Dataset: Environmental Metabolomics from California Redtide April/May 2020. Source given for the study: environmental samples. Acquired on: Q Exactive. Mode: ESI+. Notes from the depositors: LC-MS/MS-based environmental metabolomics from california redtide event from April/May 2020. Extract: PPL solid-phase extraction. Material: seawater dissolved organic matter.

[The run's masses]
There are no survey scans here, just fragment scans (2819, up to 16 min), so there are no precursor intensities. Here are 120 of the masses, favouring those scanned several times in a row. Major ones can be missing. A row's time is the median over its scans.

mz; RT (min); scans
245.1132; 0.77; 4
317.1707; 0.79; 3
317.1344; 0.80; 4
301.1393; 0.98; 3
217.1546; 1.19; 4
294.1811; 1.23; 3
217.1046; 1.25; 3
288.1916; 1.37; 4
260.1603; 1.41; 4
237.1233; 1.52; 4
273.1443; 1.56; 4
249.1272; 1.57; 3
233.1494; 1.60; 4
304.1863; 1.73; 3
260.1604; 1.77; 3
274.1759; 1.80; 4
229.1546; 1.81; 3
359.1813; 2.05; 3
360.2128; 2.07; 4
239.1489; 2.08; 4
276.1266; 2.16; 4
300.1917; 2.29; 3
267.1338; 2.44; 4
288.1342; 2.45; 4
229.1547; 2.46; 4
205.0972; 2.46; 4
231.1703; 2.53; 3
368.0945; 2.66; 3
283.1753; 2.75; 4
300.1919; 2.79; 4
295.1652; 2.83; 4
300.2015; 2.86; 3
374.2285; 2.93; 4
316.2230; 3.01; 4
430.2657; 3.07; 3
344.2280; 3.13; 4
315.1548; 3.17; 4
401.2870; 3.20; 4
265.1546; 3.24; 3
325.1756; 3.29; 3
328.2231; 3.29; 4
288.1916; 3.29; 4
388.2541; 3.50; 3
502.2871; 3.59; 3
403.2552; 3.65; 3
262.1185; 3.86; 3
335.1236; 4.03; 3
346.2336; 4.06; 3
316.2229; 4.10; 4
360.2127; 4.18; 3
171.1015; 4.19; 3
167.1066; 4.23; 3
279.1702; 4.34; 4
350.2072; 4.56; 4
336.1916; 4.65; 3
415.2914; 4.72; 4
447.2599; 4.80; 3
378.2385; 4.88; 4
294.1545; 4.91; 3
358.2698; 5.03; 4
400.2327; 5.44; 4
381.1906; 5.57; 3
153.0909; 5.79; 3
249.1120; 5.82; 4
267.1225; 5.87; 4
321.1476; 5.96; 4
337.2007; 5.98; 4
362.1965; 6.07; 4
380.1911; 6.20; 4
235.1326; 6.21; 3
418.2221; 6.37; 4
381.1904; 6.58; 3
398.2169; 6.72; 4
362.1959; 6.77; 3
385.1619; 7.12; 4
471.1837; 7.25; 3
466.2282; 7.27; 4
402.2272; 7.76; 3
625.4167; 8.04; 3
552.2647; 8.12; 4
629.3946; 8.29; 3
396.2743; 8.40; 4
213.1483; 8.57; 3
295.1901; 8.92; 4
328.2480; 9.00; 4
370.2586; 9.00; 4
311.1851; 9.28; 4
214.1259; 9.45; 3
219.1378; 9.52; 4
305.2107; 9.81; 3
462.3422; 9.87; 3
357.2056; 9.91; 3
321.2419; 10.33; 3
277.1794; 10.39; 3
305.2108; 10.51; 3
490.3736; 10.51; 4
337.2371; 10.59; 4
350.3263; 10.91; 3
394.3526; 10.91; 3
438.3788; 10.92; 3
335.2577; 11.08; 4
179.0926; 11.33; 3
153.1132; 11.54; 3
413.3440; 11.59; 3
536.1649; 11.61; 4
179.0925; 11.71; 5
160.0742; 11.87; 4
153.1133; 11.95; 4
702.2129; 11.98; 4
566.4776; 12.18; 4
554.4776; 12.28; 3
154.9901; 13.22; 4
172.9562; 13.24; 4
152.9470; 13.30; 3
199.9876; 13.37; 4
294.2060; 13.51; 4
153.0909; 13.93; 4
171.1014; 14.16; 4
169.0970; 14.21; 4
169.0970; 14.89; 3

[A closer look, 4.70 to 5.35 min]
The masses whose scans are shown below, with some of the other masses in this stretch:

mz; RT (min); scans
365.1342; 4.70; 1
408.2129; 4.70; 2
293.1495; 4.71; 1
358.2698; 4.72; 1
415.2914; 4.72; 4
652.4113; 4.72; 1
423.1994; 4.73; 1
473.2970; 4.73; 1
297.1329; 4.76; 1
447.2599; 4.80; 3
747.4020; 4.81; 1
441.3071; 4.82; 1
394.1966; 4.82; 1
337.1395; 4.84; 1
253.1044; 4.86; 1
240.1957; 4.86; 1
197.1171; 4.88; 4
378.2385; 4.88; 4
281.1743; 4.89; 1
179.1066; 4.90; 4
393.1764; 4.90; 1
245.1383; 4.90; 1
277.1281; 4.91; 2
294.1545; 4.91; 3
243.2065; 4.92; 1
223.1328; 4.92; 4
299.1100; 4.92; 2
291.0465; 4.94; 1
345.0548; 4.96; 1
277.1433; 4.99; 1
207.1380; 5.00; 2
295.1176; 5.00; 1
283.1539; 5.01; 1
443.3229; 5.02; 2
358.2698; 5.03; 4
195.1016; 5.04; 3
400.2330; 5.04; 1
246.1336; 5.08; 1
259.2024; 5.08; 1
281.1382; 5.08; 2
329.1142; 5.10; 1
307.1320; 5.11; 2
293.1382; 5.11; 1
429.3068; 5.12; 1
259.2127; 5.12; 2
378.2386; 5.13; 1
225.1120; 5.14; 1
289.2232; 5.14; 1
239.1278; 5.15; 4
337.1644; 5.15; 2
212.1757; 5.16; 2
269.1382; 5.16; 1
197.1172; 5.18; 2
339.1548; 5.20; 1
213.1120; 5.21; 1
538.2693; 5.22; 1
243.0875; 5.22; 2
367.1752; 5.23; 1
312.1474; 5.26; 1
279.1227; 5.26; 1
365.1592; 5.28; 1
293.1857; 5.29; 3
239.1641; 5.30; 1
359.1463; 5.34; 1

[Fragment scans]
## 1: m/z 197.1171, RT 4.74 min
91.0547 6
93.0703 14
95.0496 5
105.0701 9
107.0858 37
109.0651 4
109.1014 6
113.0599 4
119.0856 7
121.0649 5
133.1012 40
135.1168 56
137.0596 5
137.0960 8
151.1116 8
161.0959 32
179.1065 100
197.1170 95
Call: C11H16O3, seen as [M+H]+. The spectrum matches Loliolide, CC1(C)CC(O)CC2(C)OC(=O)C=C12 (MSI level 2).
Peak assignments:
- 91.0547 C7H7+
- 93.0703 C7H9+
- 95.0496 C6H7O+
- 105.0701 C8H9+ loss of C3H8O3
- 107.0858 C8H11+ loss of C3H6O3
- 109.0651 C7H9O+ loss of C4H8O2
- 109.1014 C8H13+ loss of C3H4O3
- 113.0599 C6H9O2+ loss of C5H8O
- 119.0856 C9H11+ loss of C2H6O3
- 121.0649 C8H9O+ loss of C3H8O2
- 135.1168 C10H15+ loss of CH2O3
- 137.0596 C8H9O2+ loss of C3H8O
- 137.0960 C9H13O+ loss of C2H4O2
- 151.1116 C10H15O+ loss of CH2O2
- 161.0959 C11H13O+ loss of 2 H2O
- 179.1065 C11H15O2+ loss of H2O
- 197.1170 C11H17O3+ (precursor)

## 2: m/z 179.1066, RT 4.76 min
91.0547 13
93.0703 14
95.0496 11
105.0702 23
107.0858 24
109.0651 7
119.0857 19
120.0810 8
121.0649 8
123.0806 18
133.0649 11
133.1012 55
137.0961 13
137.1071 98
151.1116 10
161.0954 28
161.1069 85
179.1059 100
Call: Ion formula C11H15O2+; adduct and structure open. (p = 1.00).
Possible structures for C11H16O3 [M+H-H2O]+ (probability):
- 0.12 Loliolide, CC1(C)CC(O)CC2(C)OC(=O)C=C12
- 0.88 something else
Peak assignments:
- 91.0547 C7H7+ loss of C4H8O2
- 93.0703 C7H9+ loss of C4H6O2
- 95.0496 C6H7O+ loss of C5H8O
- 105.0702 C8H9+ loss of C3H6O2
- 107.0858 C8H11+ loss of C3H4O2
- 109.0651 C7H9O+ loss of C4H6O
- 119.0857 C9H11+ loss of C2H4O2
- 121.0649 C8H9O+ loss of C3H6O
- 123.0806 C8H11O+ loss of C3H4O
- 133.0649 C9H9O+ loss of C2H6O
- 137.0961 C9H13O+ loss of C2H2O
- 151.1116 C10H15O+ loss of CO
- 161.0954 C11H13O+ loss of H2O
- 179.1059 C11H15O2+ (precursor)

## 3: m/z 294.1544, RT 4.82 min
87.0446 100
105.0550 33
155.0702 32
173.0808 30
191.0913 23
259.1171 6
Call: [M+NH4]+ of C12H20O7; best candidate, uncertain: 3R-[3R-(3R-Hydroxybutyryloxy)-butyryloxy)buteric acid, CC(O)CC(=O)OC(C)CC(=O)OC(C)CC(=O)O. (p = 0.70).
Possible structures for C12H20O7 [M+NH4]+ (probability):
- 0.70 3R-[3R-(3R-Hydroxybutyryloxy)-butyryloxy)buteric acid, CC(O)CC(=O)OC(C)CC(=O)OC(C)CC(=O)O
- 0.30 something else
Peak assignments:
- 87.0446 C4H7O2+
- 105.0550 C4H9O3+
- 155.0702 C8H11O3+
- 173.0808 C8H13O4+
- 191.0913 C8H15O5+
- 259.1171 C12H19O6+ loss of H2O + NH3

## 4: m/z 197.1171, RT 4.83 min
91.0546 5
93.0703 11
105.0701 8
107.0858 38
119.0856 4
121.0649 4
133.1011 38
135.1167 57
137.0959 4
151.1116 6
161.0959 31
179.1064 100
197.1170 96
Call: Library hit: Loliolide; C11H16O3; [M+H]+; C1(O)CC(C)(C)C2=CC(=O)OC2(C)C1.
Peak assignments:
- 91.0546 C7H7+
- 93.0703 C7H9+
- 105.0701 C8H9+ loss of C3H8O3
- 107.0858 C8H11+ loss of C3H6O3
- 119.0856 C9H11+ loss of C2H6O3
- 121.0649 C8H9O+ loss of C3H8O2
- 135.1167 C10H15+ loss of CH2O3
- 137.0959 C9H13O+ loss of C2H4O2
- 151.1116 C10H15O+ loss of CH2O2
- 161.0959 C11H13O+ loss of 2 H2O
- 179.1064 C11H15O2+ loss of H2O
- 197.1170 C11H17O3+ (precursor)

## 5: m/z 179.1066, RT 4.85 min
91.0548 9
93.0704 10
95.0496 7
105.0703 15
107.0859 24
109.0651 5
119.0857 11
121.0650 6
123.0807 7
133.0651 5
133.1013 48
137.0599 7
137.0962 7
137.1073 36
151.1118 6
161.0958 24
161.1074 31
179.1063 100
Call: Ion formula C11H15O2+; adduct and structure open. (p = 1.00).
Possible structures for C11H16O3 [M+H-H2O]+ (probability):
- 0.12 Loliolide, CC1(C)CC(O)CC2(C)OC(=O)C=C12
- 0.88 something else
Peak assignments:
- 91.0548 C7H7+ loss of C4H8O2
- 93.0704 C7H9+ loss of C4H6O2
- 95.0496 C6H7O+ loss of C5H8O
- 105.0703 C8H9+ loss of C3H6O2
- 107.0859 C8H11+ loss of C3H4O2
- 109.0651 C7H9O+ loss of C4H6O
- 119.0857 C9H11+ loss of C2H4O2
- 121.0650 C8H9O+ loss of C3H6O
- 123.0807 C8H11O+ loss of C3H4O
- 133.0651 C9H9O+ loss of C2H6O
- 137.0599 C8H9O2+ loss of C3H6
- 137.0962 C9H13O+ loss of C2H2O
- 151.1118 C10H15O+ loss of CO
- 161.0958 C11H13O+ loss of H2O
- 179.1063 C11H15O2+ (precursor)

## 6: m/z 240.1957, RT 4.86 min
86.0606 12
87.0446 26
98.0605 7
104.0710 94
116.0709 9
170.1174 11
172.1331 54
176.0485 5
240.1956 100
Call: C14H26NO2+; most likely C14H25NO2 as [M+H]+. No structure assigned. (p = 0.91).
Possible structures for C14H25NO2 [M+H]+ (probability):
- 0.11 CC(C)=CCN(CC=C(C)C)CCCC(=O)O (in silico)
- 0.89 something else
Peak assignments:
- 86.0606 C4H8NO+
- 87.0446 C4H7O2+
- 98.0605 C5H8NO+
- 104.0710 C4H10NO2+
- 116.0709 C5H10NO2+
- 170.1174 C9H16NO2+ loss of C5H10
- 172.1331 C9H18NO2+ loss of C5H8
- 240.1956 C14H26NO2+ (precursor)

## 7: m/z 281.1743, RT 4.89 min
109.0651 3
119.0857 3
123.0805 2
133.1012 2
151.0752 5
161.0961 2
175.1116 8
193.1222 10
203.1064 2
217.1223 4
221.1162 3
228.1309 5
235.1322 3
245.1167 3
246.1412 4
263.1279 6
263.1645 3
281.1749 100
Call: Neutral losses: H2O to 263.1645, C2H6O to 235.1322. Small ions: 123.0805 C8H11O+, 119.0857 C9H11+, 109.0651 C7H9O+.

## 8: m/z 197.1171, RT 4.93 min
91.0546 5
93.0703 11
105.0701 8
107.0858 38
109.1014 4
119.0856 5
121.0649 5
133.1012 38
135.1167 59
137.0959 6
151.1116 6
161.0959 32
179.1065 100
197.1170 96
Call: Loliolide, C11H16O3, [M+H]+, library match (level 2). SMILES CC1(C)CC(O)CC2(C)OC(=O)C=C12.
Peak assignments:
- 91.0546 C7H7+
- 93.0703 C7H9+
- 105.0701 C8H9+ loss of C3H8O3
- 107.0858 C8H11+ loss of C3H6O3
- 109.1014 C8H13+ loss of C3H4O3
- 119.0856 C9H11+ loss of C2H6O3
- 121.0649 C8H9O+ loss of C3H8O2
- 135.1167 C10H15+ loss of CH2O3
- 137.0959 C9H13O+ loss of C2H4O2
- 151.1116 C10H15O+ loss of CH2O2
- 161.0959 C11H13O+ loss of 2 H2O
- 179.1065 C11H15O2+ loss of H2O
- 197.1170 C11H17O3+ (precursor)

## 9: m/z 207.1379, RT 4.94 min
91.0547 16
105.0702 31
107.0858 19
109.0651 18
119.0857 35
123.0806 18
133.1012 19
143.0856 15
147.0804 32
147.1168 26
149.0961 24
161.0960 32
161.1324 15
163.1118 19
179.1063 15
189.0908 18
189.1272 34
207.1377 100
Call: Ion formula C13H19O2+; adduct and structure open. (p = 1.00).
Peak assignments:
- 91.0547 C7H7+
- 105.0702 C8H9+
- 107.0858 C8H11+
- 109.0651 C7H9O+ loss of C6H10O
- 119.0857 C9H11+ loss of C4H8O2
- 123.0806 C8H11O+ loss of C5H8O
- 143.0856 C11H11+
- 147.0804 C10H11O+ loss of C3H8O
- 147.1168 C11H15+ loss of C2H4O2
- 149.0961 C10H13O+ loss of C3H6O
- 161.0960 C11H13O+ loss of C2H6O
- 161.1324 C12H17+ loss of CH2O2
- 163.1118 C11H15O+ loss of C2H4O
- 179.1063 C11H15O2+ loss of C2H4
- 189.1272 C13H17O+ loss of H2O
- 207.1377 C13H19O2+ (precursor)

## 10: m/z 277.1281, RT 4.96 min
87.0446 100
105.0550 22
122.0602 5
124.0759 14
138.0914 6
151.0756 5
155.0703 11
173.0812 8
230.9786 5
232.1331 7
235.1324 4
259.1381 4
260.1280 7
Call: Elutes with scan 3, and together they fit one molecule, C12H20O7, as [M+NH4]+ there and [M+H]+ here. That would make the ion C12H21O7+.
Possible structures for C12H20O7 [M+H]+ (probability):
- 0.53 3R-[3R-(3R-Hydroxybutyryloxy)-butyryloxy)buteric acid, CC(O)CC(=O)OC(C)CC(=O)OC(C)CC(=O)O
- 0.47 something else
Peak assignments:
- 87.0446 C4H7O2+
- 105.0550 C4H9O3+
- 151.0756 C9H11O2+
- 155.0703 C8H11O3+
- 173.0812 C8H13O4+

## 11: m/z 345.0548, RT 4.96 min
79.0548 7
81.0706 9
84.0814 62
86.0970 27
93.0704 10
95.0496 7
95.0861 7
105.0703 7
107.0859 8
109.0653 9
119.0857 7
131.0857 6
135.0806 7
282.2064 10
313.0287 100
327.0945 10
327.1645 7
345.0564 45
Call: Neutral losses: CH4O to 313.0287. Small ions: 135.0806 C9H11O+, 119.0857 C9H11+, 109.0653 C7H9O+, 107.0859 C8H11+, 105.0703 C8H9+, 95.0861 C7H11+, 95.0496 C6H7O+, 93.0704 C7H9+, 86.0970 C5H12N+.

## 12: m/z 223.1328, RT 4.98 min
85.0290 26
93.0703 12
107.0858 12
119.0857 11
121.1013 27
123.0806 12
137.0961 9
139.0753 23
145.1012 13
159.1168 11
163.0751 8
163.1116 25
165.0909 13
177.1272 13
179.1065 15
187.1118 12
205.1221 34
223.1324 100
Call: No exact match. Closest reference: 2-(6-hydroxy-6-methyloctyl)-2H-furan-5-one, CCC(C)(O)CCCCCC1C=CC(=O)O1 ([M+H-H2O]+ 209.1536), shifted by +13.9793 (+O -H2). Ion formula C13H19O3+. The formula is firmer than the structure.
Peak assignments:
- 93.0703 C7H9+
- 107.0858 C8H11+
- 119.0857 C9H11+
- 123.0806 C8H11O+
- 137.0961 C9H13O+ loss of C4H6O2
- 139.0753 C8H11O2+ loss of C5H8O
- 163.0751 C10H11O2+ loss of C3H8O
- 163.1116 C11H15O+ loss of C2H4O2
- 177.1272 C12H17O+ loss of CH2O2
- 187.1118 C13H15O+ loss of 2 H2O
- 205.1221 C13H17O2+ loss of H2O
- 223.1324 C13H19O3+ (precursor)

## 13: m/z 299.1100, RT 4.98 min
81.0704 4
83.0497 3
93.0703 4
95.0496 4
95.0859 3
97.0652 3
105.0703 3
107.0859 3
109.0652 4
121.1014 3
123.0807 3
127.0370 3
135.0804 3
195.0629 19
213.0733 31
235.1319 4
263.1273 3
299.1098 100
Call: Elutes with scan 3, and together they fit one molecule, C12H20O7, as [M+NH4]+ there and [M+Na]+ here. The ion is then C12H20NaO7+.
Possible structures for C12H20O7 [M+Na]+ (probability):
- 0.49 3R-[3R-(3R-Hydroxybutyryloxy)-butyryloxy)buteric acid, CC(O)CC(=O)OC(C)CC(=O)OC(C)CC(=O)O
- 0.51 something else
Peak assignments:
- 81.0704 C6H9+
- 83.0497 C5H7O+
- 93.0703 C7H9+
- 95.0496 C6H7O+
- 95.0859 C7H11+
- 97.0652 C6H9O+
- 105.0703 C8H9+
- 107.0859 C8H11+
- 109.0652 C7H9O+
- 123.0807 C8H11O+
- 127.0370 C4H8NaO3+
- 135.0804 C9H11O+
- 195.0629 C8H12NaO4+
- 213.0733 C8H14NaO5+ loss of C4H6O2
- 299.1098 C12H20NaO7+ (precursor)

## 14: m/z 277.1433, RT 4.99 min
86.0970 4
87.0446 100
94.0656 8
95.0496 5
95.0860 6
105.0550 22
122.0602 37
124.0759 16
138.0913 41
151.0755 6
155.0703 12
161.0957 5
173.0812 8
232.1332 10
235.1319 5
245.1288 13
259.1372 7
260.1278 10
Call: Best ion formula, uncertain: C16H21O4+. (p = 0.80).
Peak assignments:
- 87.0446 C4H7O2+
- 95.0496 C6H7O+
- 95.0860 C7H11+
- 105.0550 C4H9O3+
- 151.0755 C9H11O2+
- 155.0703 C8H11O3+
- 161.0957 C11H13O+
- 173.0812 C8H13O4+

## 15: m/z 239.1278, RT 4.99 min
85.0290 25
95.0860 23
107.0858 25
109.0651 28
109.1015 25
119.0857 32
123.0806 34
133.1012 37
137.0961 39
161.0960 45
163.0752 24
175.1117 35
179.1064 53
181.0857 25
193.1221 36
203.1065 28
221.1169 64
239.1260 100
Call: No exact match. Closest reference: artemisinin, CC1CCC2C(C)C(=O)OC3OC4(C)CCC1C32OO4 ([M+H-H2O]+ 265.1434), shifted by -26.0157 (-C2H2). Ion formula C13H19O4+. The scaffold is a hypothesis.
Peak assignments:
- 95.0860 C7H11+
- 107.0858 C8H11+
- 109.0651 C7H9O+
- 119.0857 C9H11+
- 123.0806 C8H11O+
- 137.0961 C9H13O+
- 161.0960 C11H13O+ loss of C2H6O3
- 163.0752 C10H11O2+ loss of C3H8O2
- 175.1117 C12H15O+ loss of CH2O2 + H2O
- 179.1064 C11H15O2+ loss of C2H4O2
- 181.0857 C10H13O3+ loss of C3H6O
- 193.1221 C12H17O2+ loss of CH2O2
- 203.1065 C13H15O2+ loss of 2 H2O
- 221.1169 C13H17O3+ loss of H2O
- 239.1260 C13H19O4+ (precursor)

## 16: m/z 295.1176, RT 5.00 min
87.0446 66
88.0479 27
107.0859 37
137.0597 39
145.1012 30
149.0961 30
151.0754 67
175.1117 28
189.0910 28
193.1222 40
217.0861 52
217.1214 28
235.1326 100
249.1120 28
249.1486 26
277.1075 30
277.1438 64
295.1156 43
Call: C15H19O6+; most likely C15H18O6 as [M+H]+. No structure assigned. (p = 0.84).
Peak assignments:
- 87.0446 C4H7O2+
- 107.0859 C8H11+
- 137.0597 C8H9O2+
- 149.0961 C10H13O+
- 151.0754 C9H11O2+
- 175.1117 C12H15O+
- 189.0910 C12H13O2+
- 193.1222 C12H17O2+
- 217.0861 C13H13O3+ loss of C2H6O3
- 249.1120 C14H17O4+ loss of CH2O2
- 277.1075 C15H17O5+ loss of H2O
- 295.1156 C15H19O6+ (precursor)

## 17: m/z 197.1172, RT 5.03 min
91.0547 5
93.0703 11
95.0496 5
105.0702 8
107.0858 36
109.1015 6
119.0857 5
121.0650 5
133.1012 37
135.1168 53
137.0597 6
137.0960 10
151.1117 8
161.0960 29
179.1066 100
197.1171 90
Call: [M+H]+ of Loliolide (C11H16O3); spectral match. CC1(C)CC(O)CC2(C)OC(=O)C=C12.
Peak assignments:
- 91.0547 C7H7+
- 93.0703 C7H9+
- 95.0496 C6H7O+
- 105.0702 C8H9+ loss of C3H8O3
- 107.0858 C8H11+ loss of C3H6O3
- 109.1015 C8H13+ loss of C3H4O3
- 119.0857 C9H11+ loss of C2H6O3
- 121.0650 C8H9O+ loss of C3H8O2
- 135.1168 C10H15+ loss of CH2O3
- 137.0597 C8H9O2+ loss of C3H8O
- 137.0960 C9H13O+ loss of C2H4O2
- 151.1117 C10H15O+ loss of CH2O2
- 161.0960 C11H13O+ loss of 2 H2O
- 179.1066 C11H15O2+ loss of H2O
- 197.1171 C11H17O3+ (precursor)

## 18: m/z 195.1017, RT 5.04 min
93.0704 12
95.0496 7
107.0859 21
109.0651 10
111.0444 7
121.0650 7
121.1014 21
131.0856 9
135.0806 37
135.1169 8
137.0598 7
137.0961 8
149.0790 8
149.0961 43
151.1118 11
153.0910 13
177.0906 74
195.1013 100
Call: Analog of Terrecyclic Acid (C=C1C(=O)CC2C3CCC(C(=O)O)C12CC3(C)C); mass difference -54.0470, -C4H6. That gives C11H14O3 ([M+H]+). The link is tentative.
Peak assignments:
- 93.0704 C7H9+
- 107.0859 C8H11+ loss of C3H4O3
- 109.0651 C7H9O+ loss of C4H6O2
- 111.0444 C6H7O2+ loss of C5H8O
- 121.0650 C8H9O+ loss of C3H6O2
- 135.0806 C9H11O+ loss of C2H4O2
- 149.0961 C10H13O+ loss of CH2O2
- 153.0910 C9H13O2+ loss of C2H2O
- 177.0906 C11H13O2+ loss of H2O
- 195.1013 C11H15O3+ (precursor)

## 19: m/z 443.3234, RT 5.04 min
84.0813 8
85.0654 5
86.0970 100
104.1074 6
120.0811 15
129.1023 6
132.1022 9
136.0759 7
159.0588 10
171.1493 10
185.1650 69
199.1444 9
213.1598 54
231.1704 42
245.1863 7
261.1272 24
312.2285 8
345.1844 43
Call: C22H43N4O5+; most likely C22H42N4O5 as [M+H]+. No structure assigned. (p = 0.95).
Peak assignments:
- 84.0813 C5H10N+
- 85.0654 C5H9O+
- 86.0970 C5H12N+
- 104.1074 C5H14NO+
- 120.0811 C8H10N+
- 129.1023 C6H13N2O+
- 132.1022 C6H14NO2+
- 136.0759 C8H10NO+
- 171.1493 C9H19N2O+
- 185.1650 C10H21N2O+
- 199.1444 C10H19N2O2+
- 213.1598 C11H21N2O2+
- 231.1704 C11H23N2O3+
- 245.1863 C12H25N2O3+
- 312.2285 C16H30N3O3+

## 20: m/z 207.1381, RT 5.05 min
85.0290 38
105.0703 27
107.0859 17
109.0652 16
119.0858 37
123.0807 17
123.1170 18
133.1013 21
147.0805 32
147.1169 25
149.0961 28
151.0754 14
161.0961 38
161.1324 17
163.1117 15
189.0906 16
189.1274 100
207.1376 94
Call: Ion formula C13H19O2+; adduct and structure open. (p = 0.99).
Peak assignments:
- 85.0290 C4H5O2+
- 105.0703 C8H9+
- 107.0859 C8H11+
- 109.0652 C7H9O+ loss of C6H10O
- 119.0858 C9H11+ loss of C4H8O2
- 123.0807 C8H11O+ loss of C5H8O
- 123.1170 C9H15+ loss of C4H4O2
- 147.0805 C10H11O+ loss of C3H8O
- 147.1169 C11H15+ loss of C2H4O2
- 149.0961 C10H13O+ loss of C3H6O
- 151.0754 C9H11O2+ loss of C4H8
- 161.0961 C11H13O+ loss of C2H6O
- 161.1324 C12H17+ loss of CH2O2
- 163.1117 C11H15O+ loss of C2H4O
- 189.1274 C13H17O+ loss of H2O
- 207.1376 C13H19O2+ (precursor)

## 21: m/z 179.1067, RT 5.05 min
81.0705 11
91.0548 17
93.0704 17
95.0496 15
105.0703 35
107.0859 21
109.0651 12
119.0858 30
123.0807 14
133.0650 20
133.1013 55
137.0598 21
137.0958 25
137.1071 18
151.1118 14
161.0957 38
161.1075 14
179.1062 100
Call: Ion formula C11H15O2+; adduct and structure open. (p = 1.00).
Peak assignments:
- 81.0705 C6H9+ loss of C5H6O2
- 91.0548 C7H7+ loss of C4H8O2
- 93.0704 C7H9+ loss of C4H6O2
- 95.0496 C6H7O+ loss of C5H8O
- 105.0703 C8H9+ loss of C3H6O2
- 107.0859 C8H11+ loss of C3H4O2
- 109.0651 C7H9O+ loss of C4H6O
- 119.0858 C9H11+ loss of C2H4O2
- 123.0807 C8H11O+ loss of C3H4O
- 133.0650 C9H9O+ loss of C2H6O
- 137.0598 C8H9O2+ loss of C3H6
- 137.0958 C9H13O+ loss of C2H2O
- 151.1118 C10H15O+ loss of CO
- 161.0957 C11H13O+ loss of H2O
- 179.1062 C11H15O2+ (precursor)

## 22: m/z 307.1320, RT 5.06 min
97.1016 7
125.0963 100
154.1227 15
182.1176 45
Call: C12H23N2O5S+; most likely C12H22N2O5S as [M+H]+. No structure assigned. (p = 0.98). Likely class: Carboxylic acids and derivatives.
Possible structures for C12H22N2O5S [M+H]+ (probability):
- 0.18 CCCCCC=CC(=O)NCC(=O)NCCS(=O)(=O)O (in silico)
- 0.82 something else
Peak assignments:
- 97.1016 C7H13+
- 125.0963 C8H13O+
- 154.1227 C9H16NO+
- 182.1176 C10H16NO2+

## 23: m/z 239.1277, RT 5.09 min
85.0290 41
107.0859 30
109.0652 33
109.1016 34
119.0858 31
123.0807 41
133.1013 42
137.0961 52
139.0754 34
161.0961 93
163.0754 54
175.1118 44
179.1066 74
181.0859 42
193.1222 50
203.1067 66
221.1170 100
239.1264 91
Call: Level 3: related to the [M+H-H2O]+ ion of artemisinin, CC1CCC2C(C)C(=O)OC3OC4(C)CCC1C32OO4, with -C2H2 (-26.0157 Da). That gives C13H19O4+. The link is tentative.
Peak assignments:
- 107.0859 C8H11+
- 109.0652 C7H9O+
- 119.0858 C9H11+
- 123.0807 C8H11O+
- 137.0961 C9H13O+
- 139.0754 C8H11O2+
- 161.0961 C11H13O+ loss of C2H6O3
- 163.0754 C10H11O2+ loss of C3H8O2
- 175.1118 C12H15O+ loss of CH2O2 + H2O
- 179.1066 C11H15O2+ loss of C2H4O2
- 181.0859 C10H13O3+ loss of C3H6O
- 193.1222 C12H17O2+ loss of CH2O2
- 203.1067 C13H15O2+ loss of 2 H2O
- 221.1170 C13H17O3+ loss of H2O
- 239.1264 C13H19O4+ (precursor)

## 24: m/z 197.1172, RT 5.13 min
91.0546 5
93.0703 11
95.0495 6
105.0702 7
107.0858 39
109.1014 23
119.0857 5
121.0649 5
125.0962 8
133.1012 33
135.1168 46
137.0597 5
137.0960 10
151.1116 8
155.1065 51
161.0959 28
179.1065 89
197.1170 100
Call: Loliolide, C11H16O3, [M+H]+, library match (level 2). SMILES CC1(C)CC(O)CC2(C)OC(=O)C=C12.
Peak assignments:
- 91.0546 C7H7+
- 93.0703 C7H9+
- 95.0495 C6H7O+
- 105.0702 C8H9+ loss of C3H8O3
- 107.0858 C8H11+ loss of C3H6O3
- 109.1014 C8H13+ loss of C3H4O3
- 119.0857 C9H11+ loss of C2H6O3
- 121.0649 C8H9O+ loss of C3H8O2
- 135.1168 C10H15+ loss of CH2O3
- 137.0597 C8H9O2+ loss of C3H8O
- 137.0960 C9H13O+ loss of C2H4O2
- 151.1116 C10H15O+ loss of CH2O2
- 161.0959 C11H13O+ loss of 2 H2O
- 179.1065 C11H15O2+ loss of H2O
- 197.1170 C11H17O3+ (precursor)

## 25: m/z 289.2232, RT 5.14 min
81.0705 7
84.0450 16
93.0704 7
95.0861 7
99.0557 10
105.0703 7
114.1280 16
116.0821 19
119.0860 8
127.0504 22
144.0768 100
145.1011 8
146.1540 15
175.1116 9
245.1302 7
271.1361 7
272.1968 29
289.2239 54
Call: Best formula C13H28N4O3 as [M+H]+; not identified further.
Peak assignments:
- 81.0705 C6H9+
- 84.0450 C4H6NO+
- 93.0704 C7H9+
- 95.0861 C7H11+
- 99.0557 C4H7N2O+
- 105.0703 C8H9+
- 114.1280 C7H16N+
- 116.0821 C4H10N3O+
- 119.0860 C9H11+
- 127.0504 C5H7N2O2+
- 144.0768 C5H10N3O2+
- 146.1540 C8H20NO+
- 272.1968 C13H26N3O3+ loss of NH3
- 289.2239 C13H29N4O3+ (precursor)

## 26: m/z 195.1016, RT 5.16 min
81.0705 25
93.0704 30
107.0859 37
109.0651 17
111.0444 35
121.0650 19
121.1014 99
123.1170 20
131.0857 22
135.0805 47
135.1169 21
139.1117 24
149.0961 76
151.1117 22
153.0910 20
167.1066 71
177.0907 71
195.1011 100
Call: Ion formula C11H15O3+; adduct and structure open. (p = 1.00).
Peak assignments:
- 81.0705 C6H9+
- 93.0704 C7H9+
- 107.0859 C8H11+ loss of C3H4O3
- 109.0651 C7H9O+ loss of C4H6O2
- 111.0444 C6H7O2+ loss of C5H8O
- 121.0650 C8H9O+ loss of C3H6O2
- 123.1170 C9H15+ loss of C2O3
- 135.0805 C9H11O+ loss of C2H4O2
- 139.1117 C9H15O+ loss of C2O2
- 149.0961 C10H13O+ loss of CH2O2
- 151.1117 C10H15O+ loss of CO2
- 153.0910 C9H13O2+ loss of C2H2O
- 167.1066 C10H15O2+ loss of CO
- 177.0907 C11H13O2+ loss of H2O
- 195.1011 C11H15O3+ (precursor)

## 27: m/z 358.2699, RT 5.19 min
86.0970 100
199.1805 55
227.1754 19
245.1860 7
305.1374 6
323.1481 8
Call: C18H36N3O4+; most likely C18H35N3O4 as [M+H]+. No structure assigned. (p = 0.97).
Peak assignments:
- 86.0970 C5H12N+
- 199.1805 C11H23N2O+
- 227.1754 C12H23N2O2+
- 245.1860 C12H25N2O3+

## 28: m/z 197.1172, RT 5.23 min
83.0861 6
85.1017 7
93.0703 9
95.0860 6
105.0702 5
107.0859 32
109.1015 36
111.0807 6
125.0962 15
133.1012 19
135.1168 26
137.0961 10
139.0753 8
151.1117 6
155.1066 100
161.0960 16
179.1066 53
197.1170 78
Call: Ion formula C11H17O3+; adduct and structure open. (p = 1.00).
Peak assignments:
- 83.0861 C6H11+
- 85.1017 C6H13+
- 93.0703 C7H9+
- 95.0860 C7H11+
- 105.0702 C8H9+ loss of C3H8O3
- 107.0859 C8H11+ loss of C3H6O3
- 109.1015 C8H13+ loss of C3H4O3
- 111.0807 C7H11O+ loss of C4H6O2
- 125.0962 C8H13O+ loss of C3H4O2
- 135.1168 C10H15+ loss of CH2O3
- 137.0961 C9H13O+ loss of C2H4O2
- 139.0753 C8H11O2+ loss of C3H6O
- 151.1117 C10H15O+ loss of CH2O2
- 155.1066 C9H15O2+ loss of C2H2O
- 161.0960 C11H13O+ loss of 2 H2O
- 179.1066 C11H15O2+ loss of H2O
- 197.1170 C11H17O3+ (precursor)

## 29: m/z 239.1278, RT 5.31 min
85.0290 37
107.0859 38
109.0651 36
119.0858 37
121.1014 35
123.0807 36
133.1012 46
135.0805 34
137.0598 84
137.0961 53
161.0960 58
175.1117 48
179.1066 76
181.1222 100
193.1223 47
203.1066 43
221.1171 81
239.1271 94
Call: C13H19O4+; most likely C13H18O4 as [M+H]+. No structure assigned. (p = 0.82).
Peak assignments:
- 85.0290 C4H5O2+
- 107.0859 C8H11+
- 109.0651 C7H9O+
- 119.0858 C9H11+
- 123.0807 C8H11O+
- 135.0805 C9H11O+
- 137.0598 C8H9O2+
- 137.0961 C9H13O+
- 161.0960 C11H13O+ loss of C2H6O3
- 175.1117 C12H15O+ loss of CH2O2 + H2O
- 179.1066 C11H15O2+ loss of C2H4O2
- 181.1222 C11H17O2+ loss of C2H2O2
- 193.1223 C12H17O2+ loss of CH2O2
- 203.1066 C13H15O2+ loss of 2 H2O
- 221.1171 C13H17O3+ loss of H2O
- 239.1271 C13H19O4+ (precursor)

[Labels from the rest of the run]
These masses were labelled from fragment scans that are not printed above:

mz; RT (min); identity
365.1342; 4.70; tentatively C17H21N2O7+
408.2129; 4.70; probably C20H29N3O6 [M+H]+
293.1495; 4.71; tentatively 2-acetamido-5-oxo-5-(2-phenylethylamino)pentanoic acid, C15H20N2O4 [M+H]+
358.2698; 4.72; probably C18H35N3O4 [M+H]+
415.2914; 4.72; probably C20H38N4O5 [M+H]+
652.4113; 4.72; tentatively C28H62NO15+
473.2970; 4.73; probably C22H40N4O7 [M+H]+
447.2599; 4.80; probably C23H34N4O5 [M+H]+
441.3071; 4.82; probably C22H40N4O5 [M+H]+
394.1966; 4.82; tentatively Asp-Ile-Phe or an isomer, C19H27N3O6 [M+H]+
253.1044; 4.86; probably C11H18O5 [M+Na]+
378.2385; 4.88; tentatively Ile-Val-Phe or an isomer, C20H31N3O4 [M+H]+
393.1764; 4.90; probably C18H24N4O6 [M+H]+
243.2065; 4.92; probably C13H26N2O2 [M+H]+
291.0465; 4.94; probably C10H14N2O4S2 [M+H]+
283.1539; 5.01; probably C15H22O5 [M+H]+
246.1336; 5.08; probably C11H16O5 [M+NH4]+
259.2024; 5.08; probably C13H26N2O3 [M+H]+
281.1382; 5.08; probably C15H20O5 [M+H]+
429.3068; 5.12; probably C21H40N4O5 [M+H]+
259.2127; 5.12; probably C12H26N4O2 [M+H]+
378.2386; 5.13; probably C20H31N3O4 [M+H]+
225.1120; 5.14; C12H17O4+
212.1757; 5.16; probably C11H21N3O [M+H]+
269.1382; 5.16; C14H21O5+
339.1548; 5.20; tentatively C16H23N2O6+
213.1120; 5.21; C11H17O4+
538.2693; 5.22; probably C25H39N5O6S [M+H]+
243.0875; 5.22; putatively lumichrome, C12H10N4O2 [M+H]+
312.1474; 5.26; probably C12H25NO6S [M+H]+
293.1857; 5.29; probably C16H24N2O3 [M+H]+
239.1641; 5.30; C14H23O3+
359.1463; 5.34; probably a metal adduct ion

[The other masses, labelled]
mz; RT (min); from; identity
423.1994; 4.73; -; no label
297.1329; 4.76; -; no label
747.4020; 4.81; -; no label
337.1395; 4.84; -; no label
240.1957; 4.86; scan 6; probably C14H25NO2 [M+H]+
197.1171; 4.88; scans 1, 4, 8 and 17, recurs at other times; putatively Loliolide, C11H16O3 [M+H]+ (perhaps background, or a peak's tail)
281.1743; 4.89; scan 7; no label
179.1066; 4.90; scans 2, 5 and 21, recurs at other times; C11H15O2+ (perhaps background, or a peak's tail)
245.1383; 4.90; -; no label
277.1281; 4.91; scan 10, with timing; probably [M+H]+ of the molecule that gives 294.1545 (C12H20O7)
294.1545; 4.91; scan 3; tentatively 3R-[3R-(3R-Hydroxybutyryloxy)-butyryloxy)buteric acid, C12H20O7 [M+NH4]+
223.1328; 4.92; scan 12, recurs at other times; C13H19O3+ (perhaps background, or a peak's tail)
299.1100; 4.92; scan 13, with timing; probably [M+Na]+ of the molecule that gives 294.1545 (C12H20O7)
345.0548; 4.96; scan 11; no label
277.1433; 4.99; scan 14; tentatively C16H21O4+
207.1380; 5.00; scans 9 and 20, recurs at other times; C13H19O2+ (perhaps background, or a peak's tail)
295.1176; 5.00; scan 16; probably C15H18O6 [M+H]+
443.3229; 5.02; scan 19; probably C22H42N4O5 [M+H]+
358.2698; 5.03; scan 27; probably C18H35N3O4 [M+H]+
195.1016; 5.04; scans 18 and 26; probably C11H14O3 [M+H]+
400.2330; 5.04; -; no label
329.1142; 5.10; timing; probably [M+Na]+ of the molecule that gives 307.1320 (C12H22N2O5S)
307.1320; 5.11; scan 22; probably C12H22N2O5S [M+H]+
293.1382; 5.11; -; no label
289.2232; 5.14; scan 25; probably C13H28N4O3 [M+H]+
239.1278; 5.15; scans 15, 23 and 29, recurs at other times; probably C13H18O4 [M+H]+ (perhaps background, or a peak's tail)
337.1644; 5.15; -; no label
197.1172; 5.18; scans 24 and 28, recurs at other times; putatively Loliolide, C11H16O3 [M+H]+ (perhaps background, or a peak's tail)
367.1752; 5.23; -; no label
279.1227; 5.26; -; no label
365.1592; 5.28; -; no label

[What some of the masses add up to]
- At 4.91 min, 3 masses probably come from one molecule, tentatively 3R-[3R-(3R-Hydroxybutyryloxy)-butyryloxy)buteric acid (C12H20O7): 294.1545 [M+NH4]+, 277.1281 [M+H]+ and 299.1100 [M+Na]+.
- At 5.11 min, 2 masses probably come from one molecule, C12H22N2O5S: 307.1320 [M+H]+ and 329.1142 [M+Na]+.